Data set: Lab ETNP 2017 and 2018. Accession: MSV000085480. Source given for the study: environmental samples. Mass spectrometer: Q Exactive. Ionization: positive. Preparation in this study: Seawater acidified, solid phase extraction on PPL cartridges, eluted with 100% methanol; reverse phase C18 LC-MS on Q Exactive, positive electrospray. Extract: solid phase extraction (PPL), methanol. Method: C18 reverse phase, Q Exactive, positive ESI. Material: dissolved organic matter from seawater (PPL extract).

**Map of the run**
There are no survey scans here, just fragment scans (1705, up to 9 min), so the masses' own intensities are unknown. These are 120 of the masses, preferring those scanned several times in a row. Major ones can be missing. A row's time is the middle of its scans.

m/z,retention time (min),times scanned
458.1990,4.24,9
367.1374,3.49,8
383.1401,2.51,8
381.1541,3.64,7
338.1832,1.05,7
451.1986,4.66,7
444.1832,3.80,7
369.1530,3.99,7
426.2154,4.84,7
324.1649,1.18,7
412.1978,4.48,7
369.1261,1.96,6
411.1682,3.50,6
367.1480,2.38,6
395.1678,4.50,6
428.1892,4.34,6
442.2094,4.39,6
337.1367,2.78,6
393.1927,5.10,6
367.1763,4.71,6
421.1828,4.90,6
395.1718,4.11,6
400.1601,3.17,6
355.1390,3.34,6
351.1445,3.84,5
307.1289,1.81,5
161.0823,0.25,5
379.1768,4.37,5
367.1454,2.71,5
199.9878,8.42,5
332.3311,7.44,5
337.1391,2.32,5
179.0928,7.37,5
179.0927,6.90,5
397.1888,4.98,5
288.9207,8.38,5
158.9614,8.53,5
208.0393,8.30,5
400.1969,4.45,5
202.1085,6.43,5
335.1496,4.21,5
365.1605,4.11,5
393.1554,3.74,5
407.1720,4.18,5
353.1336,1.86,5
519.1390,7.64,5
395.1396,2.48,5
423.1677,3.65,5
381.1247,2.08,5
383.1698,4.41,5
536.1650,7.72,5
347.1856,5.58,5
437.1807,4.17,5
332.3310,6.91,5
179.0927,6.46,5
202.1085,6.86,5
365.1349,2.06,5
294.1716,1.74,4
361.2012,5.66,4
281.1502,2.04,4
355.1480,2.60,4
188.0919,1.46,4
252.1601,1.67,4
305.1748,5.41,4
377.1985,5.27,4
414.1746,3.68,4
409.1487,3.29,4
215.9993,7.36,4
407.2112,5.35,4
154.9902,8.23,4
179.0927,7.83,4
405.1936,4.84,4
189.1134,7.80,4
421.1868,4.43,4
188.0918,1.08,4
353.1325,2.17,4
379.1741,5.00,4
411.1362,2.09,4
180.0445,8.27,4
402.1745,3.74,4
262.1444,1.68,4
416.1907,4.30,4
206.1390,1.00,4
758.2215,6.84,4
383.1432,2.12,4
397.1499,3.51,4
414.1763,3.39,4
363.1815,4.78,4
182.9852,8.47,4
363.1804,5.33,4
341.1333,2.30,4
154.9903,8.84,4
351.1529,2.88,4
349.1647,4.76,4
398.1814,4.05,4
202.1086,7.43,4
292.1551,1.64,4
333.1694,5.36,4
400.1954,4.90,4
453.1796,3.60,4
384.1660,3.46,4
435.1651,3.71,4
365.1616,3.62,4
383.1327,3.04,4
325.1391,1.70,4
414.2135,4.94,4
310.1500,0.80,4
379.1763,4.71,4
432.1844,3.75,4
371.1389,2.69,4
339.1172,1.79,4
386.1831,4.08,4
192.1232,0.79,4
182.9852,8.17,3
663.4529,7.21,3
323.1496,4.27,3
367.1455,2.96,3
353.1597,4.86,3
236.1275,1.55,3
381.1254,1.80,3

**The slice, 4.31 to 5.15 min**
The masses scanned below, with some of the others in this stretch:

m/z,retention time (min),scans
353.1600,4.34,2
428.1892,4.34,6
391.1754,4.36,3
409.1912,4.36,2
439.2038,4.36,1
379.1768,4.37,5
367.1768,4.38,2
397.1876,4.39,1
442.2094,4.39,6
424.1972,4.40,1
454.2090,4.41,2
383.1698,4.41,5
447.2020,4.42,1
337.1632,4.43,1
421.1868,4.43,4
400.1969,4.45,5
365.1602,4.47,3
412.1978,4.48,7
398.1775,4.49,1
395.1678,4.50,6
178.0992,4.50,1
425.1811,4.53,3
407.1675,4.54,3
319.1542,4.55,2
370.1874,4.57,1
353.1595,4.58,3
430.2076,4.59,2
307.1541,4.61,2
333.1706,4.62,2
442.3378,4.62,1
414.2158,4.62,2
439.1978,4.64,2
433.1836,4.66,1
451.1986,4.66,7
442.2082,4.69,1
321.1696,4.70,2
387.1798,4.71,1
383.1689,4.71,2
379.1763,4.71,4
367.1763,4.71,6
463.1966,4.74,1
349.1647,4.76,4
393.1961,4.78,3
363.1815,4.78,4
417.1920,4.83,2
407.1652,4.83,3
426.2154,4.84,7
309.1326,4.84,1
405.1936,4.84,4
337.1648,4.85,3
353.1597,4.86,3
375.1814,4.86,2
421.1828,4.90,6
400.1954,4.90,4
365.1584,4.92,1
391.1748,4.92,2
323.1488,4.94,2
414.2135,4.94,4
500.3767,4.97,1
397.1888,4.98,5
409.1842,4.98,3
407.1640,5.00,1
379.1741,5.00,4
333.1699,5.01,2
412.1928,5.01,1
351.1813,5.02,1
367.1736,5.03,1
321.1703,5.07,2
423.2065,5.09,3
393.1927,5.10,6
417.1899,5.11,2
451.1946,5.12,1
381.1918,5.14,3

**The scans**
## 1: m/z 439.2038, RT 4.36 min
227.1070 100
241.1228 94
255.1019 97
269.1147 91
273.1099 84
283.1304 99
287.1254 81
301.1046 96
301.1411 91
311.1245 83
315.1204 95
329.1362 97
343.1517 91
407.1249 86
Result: Probably not a sample metabolite as such: calcium adduct ion, CaC18H38NO6Cl+. (p = 0.61)

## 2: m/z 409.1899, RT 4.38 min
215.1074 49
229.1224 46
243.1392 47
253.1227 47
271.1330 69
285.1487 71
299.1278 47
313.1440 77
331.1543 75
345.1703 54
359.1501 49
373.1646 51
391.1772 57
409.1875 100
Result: Probably not a sample metabolite as such: calcium adduct ion, CaC17H36NO5Cl+. (p = 0.80)

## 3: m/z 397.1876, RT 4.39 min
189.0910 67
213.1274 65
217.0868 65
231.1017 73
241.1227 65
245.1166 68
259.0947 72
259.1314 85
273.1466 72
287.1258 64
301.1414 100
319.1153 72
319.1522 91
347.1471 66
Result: Ion formula probably C20H29O8+. This ion alone may not settle the call.

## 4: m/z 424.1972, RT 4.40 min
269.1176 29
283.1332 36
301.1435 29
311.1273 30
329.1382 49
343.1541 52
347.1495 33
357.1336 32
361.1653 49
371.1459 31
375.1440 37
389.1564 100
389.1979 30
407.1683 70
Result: Likely formula C21H26O8 ([M+NH4]+, ion C21H30NO8+). (p = 0.93).
Annotated peaks:
  283.1332 C18H19O3+
  301.1435 C18H21O4+
  311.1273 C19H19O4+
  329.1382 C19H21O5+
  343.1541 C20H23O5+
  347.1495 C19H23O6+ (loss of C2H7NO2)
  357.1336 C20H21O6+
  361.1653 C20H25O6+ (loss of CH5NO2)
  375.1440 C20H23O7+

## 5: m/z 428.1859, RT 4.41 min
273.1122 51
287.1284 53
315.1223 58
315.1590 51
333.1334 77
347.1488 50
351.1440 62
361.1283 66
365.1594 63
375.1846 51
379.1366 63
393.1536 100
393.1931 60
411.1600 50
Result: Reads as metal adduct ion. (p = 0.55)

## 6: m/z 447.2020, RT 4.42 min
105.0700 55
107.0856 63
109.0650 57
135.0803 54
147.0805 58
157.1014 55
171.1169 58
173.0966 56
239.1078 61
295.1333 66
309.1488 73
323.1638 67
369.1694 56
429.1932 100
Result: Ion formula probably C24H31O8+. (p = 0.82).
Annotated peaks:
  105.0700 C8H9+
  107.0856 C8H11+
  109.0650 C7H9O+
  135.0803 C9H11O+
  147.0805 C10H11O+
  157.1014 C12H13+
  171.1169 C13H15+
  173.0966 C12H13O+
  295.1333 C19H19O3+
  309.1488 C20H21O3+
  323.1638 C21H23O3+
  369.1694 C22H25O5+ (loss of C2H6O3)

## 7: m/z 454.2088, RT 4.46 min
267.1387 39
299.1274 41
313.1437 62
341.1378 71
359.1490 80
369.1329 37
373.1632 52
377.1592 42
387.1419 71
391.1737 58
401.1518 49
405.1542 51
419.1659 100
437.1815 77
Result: Likely formula C22H28O9 ([M+NH4]+, ion C22H32NO9+). (p = 0.95).
Annotated peaks:
  313.1437 C19H21O4+
  341.1378 C20H21O5+
  359.1490 C20H23O6+
  369.1329 C21H21O6+
  373.1632 C21H25O6+
  377.1592 C20H25O7+ (loss of C2H7NO2)
  391.1737 C21H27O7+ (loss of CH5NO2)
  405.1542 C21H25O8+
  437.1815 C22H29O9+ (loss of NH3)

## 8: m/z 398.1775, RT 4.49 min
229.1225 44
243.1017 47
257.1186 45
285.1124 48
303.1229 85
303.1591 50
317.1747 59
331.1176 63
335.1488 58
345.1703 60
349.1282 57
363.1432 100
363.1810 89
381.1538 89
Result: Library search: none. No confident formula.

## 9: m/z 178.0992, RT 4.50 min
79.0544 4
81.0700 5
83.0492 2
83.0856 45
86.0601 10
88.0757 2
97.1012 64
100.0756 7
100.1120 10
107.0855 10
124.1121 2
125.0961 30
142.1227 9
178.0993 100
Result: [M+H]+ of C8H16ClNO; best candidate, uncertain: 8-chlorooctanamide, NC(=O)CCCCCCCCl. (p = 0.64). Class: Fatty Acyls.
Annotated peaks:
  79.0544 C6H7+
  81.0700 C6H9+
  83.0856 C6H11+ (loss of C2H6ClNO)
  86.0601 C4H8NO+ (loss of C4H9Cl)
  97.1012 C7H13+ (loss of CH4ClNO)
  100.0756 C5H10NO+ (loss of C3H7Cl)
  100.1120 C6H14N+ (loss of C2H3ClO)
  142.1227 C8H16NO+ (loss of HCl)
  178.0993 C8H17ClNO+ (precursor)
Structure candidates for C8H16ClNO [M+H]+, most likely first:
  8-chlorooctanamide, NC(=O)CCCCCCCCl, p=0.64
  other, p=0.36

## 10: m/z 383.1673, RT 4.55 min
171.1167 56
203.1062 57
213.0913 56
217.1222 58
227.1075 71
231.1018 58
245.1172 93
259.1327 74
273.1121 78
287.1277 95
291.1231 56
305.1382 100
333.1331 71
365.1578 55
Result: Ion formula probably C17H28NaO8+. This ion alone may not settle the call. (p = 0.58).
Annotated peaks:
  171.1167 C13H15+
  203.1062 C13H15O2+
  213.0913 C14H13O2+
  217.1222 C14H17O2+
  227.1075 C15H15O2+
  231.1018 C14H15O3+
  245.1172 C15H17O3+
  259.1327 C16H19O3+
  273.1121 C16H17O4+
  287.1277 C17H19O4+
  291.1231 C16H19O5+
  305.1382 C17H21O5+
  365.1578 C17H26NaO7+ (loss of H2O)

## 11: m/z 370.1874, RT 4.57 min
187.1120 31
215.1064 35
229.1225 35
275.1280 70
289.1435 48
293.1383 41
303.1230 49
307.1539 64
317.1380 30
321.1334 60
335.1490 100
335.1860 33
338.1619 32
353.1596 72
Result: Probably not a sample metabolite as such: calcium adduct ion, CaC17H32NO5+. (p = 0.62)

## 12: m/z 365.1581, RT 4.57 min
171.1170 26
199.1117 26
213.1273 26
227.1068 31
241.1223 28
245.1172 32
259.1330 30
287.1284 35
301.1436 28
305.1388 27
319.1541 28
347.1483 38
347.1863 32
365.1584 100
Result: Likely formula C19H24O7 ([M+H]+, ion C19H25O7+). A better scan would help confirm this. (p = 0.79).
Annotated peaks:
  171.1170 C13H15+
  199.1117 C14H15O+
  213.1273 C15H17O+
  227.1068 C15H15O2+
  241.1223 C16H17O2+
  245.1172 C15H17O3+
  259.1330 C16H19O3+
  287.1284 C17H19O4+ (loss of C2H6O3)
  301.1436 C18H21O4+ (loss of CH2O2 + H2O)
  305.1388 C17H21O5+ (loss of C2H4O2)
  319.1541 C18H23O5+ (loss of CH2O2)
  347.1483 C19H23O6+ (loss of H2O)
  365.1584 C19H25O7+ (precursor)

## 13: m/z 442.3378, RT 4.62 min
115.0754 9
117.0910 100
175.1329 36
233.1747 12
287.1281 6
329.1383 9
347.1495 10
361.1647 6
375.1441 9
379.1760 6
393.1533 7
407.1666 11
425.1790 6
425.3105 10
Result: [M+NH4]+ of C21H44O8; a weak lead is PPG (7), CC(O)COC(C)COC(C)COC(C)COC(C)COC(C)COC(C)CO or something close to it. (p = 0.70). Class: Organooxygen compounds. A better scan would help confirm this.
Annotated peaks:
  115.0754 C6H11O2+
  117.0910 C6H13O2+
  175.1329 C9H19O3+
  233.1747 C12H25O4+
  425.3105 C21H45O8+ (loss of NH3)
Structure candidates for C21H44O8 [M+NH4]+, most likely first:
  PPG (7), CC(O)COC(C)COC(C)COC(C)COC(C)COC(C)COC(C)CO, p=0.13
  other, p=0.87

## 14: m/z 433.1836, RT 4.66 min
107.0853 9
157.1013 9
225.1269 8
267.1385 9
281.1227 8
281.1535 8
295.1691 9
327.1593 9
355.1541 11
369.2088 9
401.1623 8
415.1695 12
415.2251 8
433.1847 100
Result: Ion formula probably C21H30NaO8+. (p = 0.54).
Annotated peaks:
  107.0853 C8H11+
  157.1013 C12H13+
  225.1269 C16H17O+
  267.1385 C18H19O2+
  281.1227 C11H21O8+
  281.1535 C19H21O2+
  295.1691 C20H23O2+
  327.1593 C20H23O4+
  355.1541 C21H23O5+
  433.1847 C21H30NaO8+ (precursor)

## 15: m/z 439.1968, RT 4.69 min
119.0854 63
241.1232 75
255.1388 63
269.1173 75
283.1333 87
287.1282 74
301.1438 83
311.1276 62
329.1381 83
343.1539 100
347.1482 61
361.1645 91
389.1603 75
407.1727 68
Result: Ion formula probably C22H31O9+. (p = 0.90).
Annotated peaks:
  119.0854 C9H11+
  241.1232 C16H17O2+
  255.1388 C17H19O2+
  287.1282 C17H19O4+
  301.1438 C18H21O4+
  311.1276 C19H19O4+
  329.1381 C19H21O5+
  343.1539 C20H23O5+
  347.1482 C19H23O6+ (loss of C3H8O3)
  361.1645 C20H25O6+ (loss of C2H6O3)
  389.1603 C21H25O7+

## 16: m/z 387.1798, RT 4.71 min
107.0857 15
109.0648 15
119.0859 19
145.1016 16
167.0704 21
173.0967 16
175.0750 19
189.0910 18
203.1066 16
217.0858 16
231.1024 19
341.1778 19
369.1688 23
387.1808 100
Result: The ion is C22H27O6+. (p = 0.99).
Annotated peaks:
  107.0857 C8H11+
  109.0648 C7H9O+
  119.0859 C9H11+
  145.1016 C11H13+
  167.0704 C9H11O3+
  173.0967 C12H13O+
  175.0750 C11H11O2+
  189.0910 C12H13O2+
  203.1066 C13H15O2+
  217.0858 C13H13O3+
  231.1024 C14H15O3+
  369.1688 C22H25O5+ (loss of H2O)
  387.1808 C22H27O6+ (precursor)

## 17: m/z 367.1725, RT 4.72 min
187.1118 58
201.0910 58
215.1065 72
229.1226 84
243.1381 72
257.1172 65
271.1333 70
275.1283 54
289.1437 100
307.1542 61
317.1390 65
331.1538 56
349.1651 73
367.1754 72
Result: Ion formula probably C19H27O7+. (p = 0.77).
Annotated peaks:
  187.1118 C13H15O+
  201.0910 C13H13O2+
  215.1065 C14H15O2+
  229.1226 C15H17O2+
  243.1381 C16H19O2+
  257.1172 C16H17O3+
  271.1333 C17H19O3+
  275.1283 C16H19O4+ (loss of C3H8O3)
  289.1437 C17H21O4+ (loss of C2H6O3)
  307.1542 C17H23O5+ (loss of C2H4O2)
  317.1390 C18H21O5+
  331.1538 C19H23O5+ (loss of 2 H2O)
  349.1651 C19H25O6+ (loss of H2O)
  367.1754 C19H27O7+ (precursor)

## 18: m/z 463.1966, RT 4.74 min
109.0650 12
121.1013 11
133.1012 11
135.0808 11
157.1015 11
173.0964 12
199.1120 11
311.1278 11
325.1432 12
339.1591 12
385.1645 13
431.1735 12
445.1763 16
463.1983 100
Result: Ion formula probably C24H31O9+. (p = 0.57).
Annotated peaks:
  109.0650 C7H9O+
  121.1013 C9H13+
  133.1012 C10H13+
  135.0808 C9H11O+
  157.1015 C12H13+
  173.0964 C12H13O+
  199.1120 C14H15O+
  311.1278 C19H19O4+
  325.1432 C20H21O4+
  339.1591 C21H23O4+
  385.1645 C22H25O6+ (loss of C2H6O3)
  463.1983 C24H31O9+ (precursor)

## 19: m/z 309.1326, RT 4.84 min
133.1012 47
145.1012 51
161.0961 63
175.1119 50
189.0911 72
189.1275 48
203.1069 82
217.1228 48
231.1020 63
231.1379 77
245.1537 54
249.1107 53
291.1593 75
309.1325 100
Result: Likely formula C16H20O6 ([M+H]+, ion C16H21O6+). (p = 0.80).
Annotated peaks:
  133.1012 C10H13+
  145.1012 C11H13+
  161.0961 C11H13O+
  175.1119 C12H15O+
  189.0911 C12H13O2+
  189.1275 C13H17O+
  203.1069 C13H15O2+
  217.1228 C14H17O2+ (loss of C2H4O4)
  231.1020 C14H15O3+ (loss of C2H6O3)
  231.1379 C15H19O2+ (loss of CH2O4)
  309.1325 C16H21O6+ (precursor)

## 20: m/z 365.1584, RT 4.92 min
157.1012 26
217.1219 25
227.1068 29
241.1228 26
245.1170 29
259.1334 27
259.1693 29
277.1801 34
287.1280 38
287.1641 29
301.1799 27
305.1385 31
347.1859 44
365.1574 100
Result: Ion formula probably C19H25O7+. A better scan would help confirm this. (p = 0.69).
Annotated peaks:
  157.1012 C12H13+
  217.1219 C14H17O2+
  227.1068 C15H15O2+
  241.1228 C16H17O2+
  245.1170 C15H17O3+
  259.1334 C16H19O3+
  259.1693 C17H23O2+
  277.1801 C17H25O3+ (loss of C2O4)
  287.1280 C17H19O4+ (loss of C2H6O3)
  287.1641 C18H23O3+ (loss of CH2O4)
  305.1385 C17H21O5+ (loss of C2H4O2)
  365.1574 C19H25O7+ (precursor)

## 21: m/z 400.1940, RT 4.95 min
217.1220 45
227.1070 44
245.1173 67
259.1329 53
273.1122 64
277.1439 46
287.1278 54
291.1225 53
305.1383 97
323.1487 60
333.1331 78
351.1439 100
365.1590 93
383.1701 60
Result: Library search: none. No confident formula.

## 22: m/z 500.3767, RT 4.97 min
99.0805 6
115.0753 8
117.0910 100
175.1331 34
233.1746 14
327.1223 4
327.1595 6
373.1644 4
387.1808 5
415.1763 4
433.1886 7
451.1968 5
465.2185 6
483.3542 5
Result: [M+NH4]+ of C24H50O9; probably PPG (8), CC(O)COC(C)COC(C)COC(C)COC(C)COC(C)COC(C)COC(C)CO or a near isomer. (p = 0.79). Class: Organooxygen compounds.
Annotated peaks:
  99.0805 C6H11O+
  115.0753 C6H11O2+
  117.0910 C6H13O2+
  175.1331 C9H19O3+
  233.1746 C12H25O4+
  483.3542 C24H51O9+ (loss of NH3)
Structure candidates for C24H50O9 [M+NH4]+, most likely first:
  PPG (8), CC(O)COC(C)COC(C)COC(C)COC(C)COC(C)COC(C)COC(C)CO, p=0.21
  other, p=0.79

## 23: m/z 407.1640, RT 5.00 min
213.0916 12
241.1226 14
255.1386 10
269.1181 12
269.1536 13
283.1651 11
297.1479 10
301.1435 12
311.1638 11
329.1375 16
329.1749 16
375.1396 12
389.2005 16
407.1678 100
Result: Probably not a sample metabolite as such: calcium adduct ion, CaC16H32N2O5Cl+. (p = 0.58)

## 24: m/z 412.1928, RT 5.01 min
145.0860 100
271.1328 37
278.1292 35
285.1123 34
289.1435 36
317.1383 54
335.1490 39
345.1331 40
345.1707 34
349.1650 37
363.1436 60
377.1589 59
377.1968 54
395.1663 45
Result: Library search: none. No confident formula. Mass differences fit NH3 to 395.1663. Small ions: 145.0860 C7H13O3+.

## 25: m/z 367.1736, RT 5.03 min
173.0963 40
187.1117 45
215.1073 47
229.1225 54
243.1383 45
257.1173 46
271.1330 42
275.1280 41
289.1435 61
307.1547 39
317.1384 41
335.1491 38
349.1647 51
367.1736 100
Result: The ion is C19H27O7+. (p = 1.00).
Annotated peaks:
  173.0963 C12H13O+
  187.1117 C13H15O+
  215.1073 C14H15O2+
  229.1225 C15H17O2+
  243.1383 C16H19O2+
  257.1173 C16H17O3+
  271.1330 C17H19O3+
  275.1280 C16H19O4+ (loss of C3H8O3)
  289.1435 C17H21O4+ (loss of C2H6O3)
  307.1547 C17H23O5+ (loss of C2H4O2)
  317.1384 C18H21O5+
  335.1491 C18H23O6+ (loss of CH4O)
  349.1647 C19H25O6+ (loss of H2O)
  367.1736 C19H27O7+ (precursor)

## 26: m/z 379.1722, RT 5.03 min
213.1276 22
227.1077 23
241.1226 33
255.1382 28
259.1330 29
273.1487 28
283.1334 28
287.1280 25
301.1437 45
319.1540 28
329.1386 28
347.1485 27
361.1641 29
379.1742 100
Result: Probably not a sample metabolite as such: calcium adduct ion, CaC15H33NO5S+. (p = 0.52)

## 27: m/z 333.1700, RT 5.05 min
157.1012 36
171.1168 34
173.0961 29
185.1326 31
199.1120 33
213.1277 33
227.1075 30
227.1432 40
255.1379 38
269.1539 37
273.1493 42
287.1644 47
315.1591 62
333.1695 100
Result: The ion is C19H25O5+. (p = 1.00).
Annotated peaks:
  157.1012 C12H13+
  171.1168 C13H15+
  173.0961 C12H13O+
  185.1326 C14H17+
  199.1120 C14H15O+
  213.1277 C15H17O+
  227.1075 C15H15O2+
  227.1432 C16H19O+
  255.1379 C17H19O2+ (loss of C2H6O3)
  269.1539 C18H21O2+ (loss of CH2O2 + H2O)
  273.1493 C17H21O3+ (loss of C2H4O2)
  287.1644 C18H23O3+ (loss of CH2O2)
  315.1591 C19H23O4+ (loss of H2O)
  333.1695 C19H25O5+ (precursor)

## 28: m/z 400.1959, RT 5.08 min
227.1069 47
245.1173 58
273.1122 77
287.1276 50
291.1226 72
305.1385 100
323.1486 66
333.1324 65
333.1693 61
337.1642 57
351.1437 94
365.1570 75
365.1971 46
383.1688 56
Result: Likely formula C19H26O8 ([M+NH4]+, ion C19H30NO8+). (p = 0.98).
Annotated peaks:
  273.1122 C16H17O4+
  287.1276 C17H19O4+
  291.1226 C16H19O5+
  305.1385 C17H21O5+
  323.1486 C17H23O6+ (loss of C2H7NO2)
  333.1324 C18H21O6+
  337.1642 C18H25O6+ (loss of CH5NO2)
  351.1437 C18H23O7+
  383.1688 C19H27O8+ (loss of NH3)

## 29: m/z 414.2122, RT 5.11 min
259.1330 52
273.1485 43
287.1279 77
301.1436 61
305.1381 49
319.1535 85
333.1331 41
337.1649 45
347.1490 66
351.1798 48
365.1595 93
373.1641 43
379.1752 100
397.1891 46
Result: Likely formula C20H28O8 ([M+NH4]+, ion C20H32NO8+). (p = 0.98).
Annotated peaks:
  273.1485 C17H21O3+
  287.1279 C17H19O4+
  301.1436 C18H21O4+
  305.1381 C17H21O5+
  319.1535 C18H23O5+
  333.1331 C18H21O6+
  337.1649 C18H25O6+ (loss of C2H7NO2)
  347.1490 C19H23O6+
  351.1798 C19H27O6+ (loss of CH5NO2)
  365.1595 C19H25O7+
  379.1752 C20H27O7+ (loss of H2O + NH3)

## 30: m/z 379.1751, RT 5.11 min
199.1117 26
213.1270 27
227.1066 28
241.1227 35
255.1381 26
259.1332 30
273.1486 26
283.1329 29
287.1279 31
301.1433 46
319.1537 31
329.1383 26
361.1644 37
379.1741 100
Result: The ion is C20H27O7+. (p = 1.00).
Annotated peaks:
  199.1117 C14H15O+
  213.1270 C15H17O+
  227.1066 C15H15O2+
  241.1227 C16H17O2+
  255.1381 C17H19O2+
  259.1332 C16H19O3+
  273.1486 C17H21O3+
  283.1329 C18H19O3+
  287.1279 C17H19O4+ (loss of C3H8O3)
  301.1433 C18H21O4+ (loss of C2H6O3)
  319.1537 C18H23O5+ (loss of C2H4O2)
  329.1383 C19H21O5+
  361.1644 C20H25O6+ (loss of H2O)
  379.1741 C20H27O7+ (precursor)

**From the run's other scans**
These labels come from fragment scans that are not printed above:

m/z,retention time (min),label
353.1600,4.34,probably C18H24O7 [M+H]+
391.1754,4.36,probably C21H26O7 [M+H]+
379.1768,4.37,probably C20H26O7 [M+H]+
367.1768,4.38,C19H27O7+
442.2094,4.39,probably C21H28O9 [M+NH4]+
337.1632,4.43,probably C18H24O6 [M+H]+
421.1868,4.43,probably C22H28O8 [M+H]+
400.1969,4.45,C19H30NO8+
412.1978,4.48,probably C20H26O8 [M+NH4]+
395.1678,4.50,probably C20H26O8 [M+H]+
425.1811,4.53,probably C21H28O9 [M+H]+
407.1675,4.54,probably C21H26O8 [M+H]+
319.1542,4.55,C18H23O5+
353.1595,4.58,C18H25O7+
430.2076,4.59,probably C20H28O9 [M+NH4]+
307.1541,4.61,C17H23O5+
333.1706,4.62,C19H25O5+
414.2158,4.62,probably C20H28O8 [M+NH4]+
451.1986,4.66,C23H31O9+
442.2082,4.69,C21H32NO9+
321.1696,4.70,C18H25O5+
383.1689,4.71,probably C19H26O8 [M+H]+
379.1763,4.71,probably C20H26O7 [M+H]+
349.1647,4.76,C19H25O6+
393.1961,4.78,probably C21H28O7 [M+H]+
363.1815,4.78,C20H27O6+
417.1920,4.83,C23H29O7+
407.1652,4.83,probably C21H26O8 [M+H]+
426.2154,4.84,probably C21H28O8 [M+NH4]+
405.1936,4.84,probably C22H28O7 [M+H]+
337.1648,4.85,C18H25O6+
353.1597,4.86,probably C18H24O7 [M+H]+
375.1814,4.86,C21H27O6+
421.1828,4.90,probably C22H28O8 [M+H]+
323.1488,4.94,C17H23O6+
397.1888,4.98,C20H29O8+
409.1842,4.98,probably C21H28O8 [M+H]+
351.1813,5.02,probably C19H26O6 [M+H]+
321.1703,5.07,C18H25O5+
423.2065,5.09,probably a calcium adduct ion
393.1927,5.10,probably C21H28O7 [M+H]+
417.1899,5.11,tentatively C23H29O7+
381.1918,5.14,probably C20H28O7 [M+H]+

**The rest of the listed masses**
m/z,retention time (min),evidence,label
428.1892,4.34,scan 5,probably a metal adduct ion
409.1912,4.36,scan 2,probably a calcium adduct ion
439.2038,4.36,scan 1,probably a calcium adduct ion
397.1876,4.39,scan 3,tentatively C20H29O8+
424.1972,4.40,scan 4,probably C21H26O8 [M+NH4]+
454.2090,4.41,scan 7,probably C22H28O9 [M+NH4]+
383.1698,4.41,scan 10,tentatively C17H28NaO8+
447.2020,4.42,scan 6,tentatively C24H31O8+
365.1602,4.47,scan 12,probably C19H24O7 [M+H]+
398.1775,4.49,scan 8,not assigned
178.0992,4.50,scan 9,"tentatively 8-chlorooctanamide, C8H16ClNO [M+H]+"
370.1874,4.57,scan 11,probably a calcium adduct ion
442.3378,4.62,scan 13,"tentatively PPG (7) or an isomer, C21H44O8 [M+NH4]+, usually a lab contaminant"
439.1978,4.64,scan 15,tentatively C22H31O9+
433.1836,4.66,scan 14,tentatively C21H30NaO8+
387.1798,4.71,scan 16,C22H27O6+
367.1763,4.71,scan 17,tentatively C19H27O7+
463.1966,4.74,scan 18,tentatively C24H31O9+
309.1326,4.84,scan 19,probably C16H20O6 [M+H]+
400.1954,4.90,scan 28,probably C19H26O8 [M+NH4]+
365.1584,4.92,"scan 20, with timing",probably [M+H-H2O]+ of the molecule that gives 400.1954 (C19H26O8)
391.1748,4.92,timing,probably [M+H-H2O]+ of the molecule that gives 409.1842 (C21H28O8)
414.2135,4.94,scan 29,probably C20H28O8 [M+NH4]+
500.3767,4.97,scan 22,"likely PPG (8) or an isomer, C24H50O9 [M+NH4]+, usually a lab contaminant"
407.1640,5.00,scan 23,probably a calcium adduct ion
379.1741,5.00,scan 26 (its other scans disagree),probably a calcium adduct ion
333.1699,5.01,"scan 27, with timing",probably [M+H-H2O]+ of the molecule that gives 351.1813 (C19H26O6)
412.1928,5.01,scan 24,not assigned
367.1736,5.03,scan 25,C19H27O7+
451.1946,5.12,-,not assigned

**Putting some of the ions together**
- At 4.90 min, 2 masses probably come from one molecule, C19H26O8: 400.1954 [M+NH4]+ and 365.1584 [M+H-H2O]+.
- At 4.98 min, 2 masses probably come from one molecule, C21H28O8: 409.1842 [M+H]+ and 391.1748 [M+H-H2O]+.
- At 5.02 min, 2 masses probably come from one molecule, C19H26O6: 351.1813 [M+H]+ and 333.1699 [M+H-H2O]+.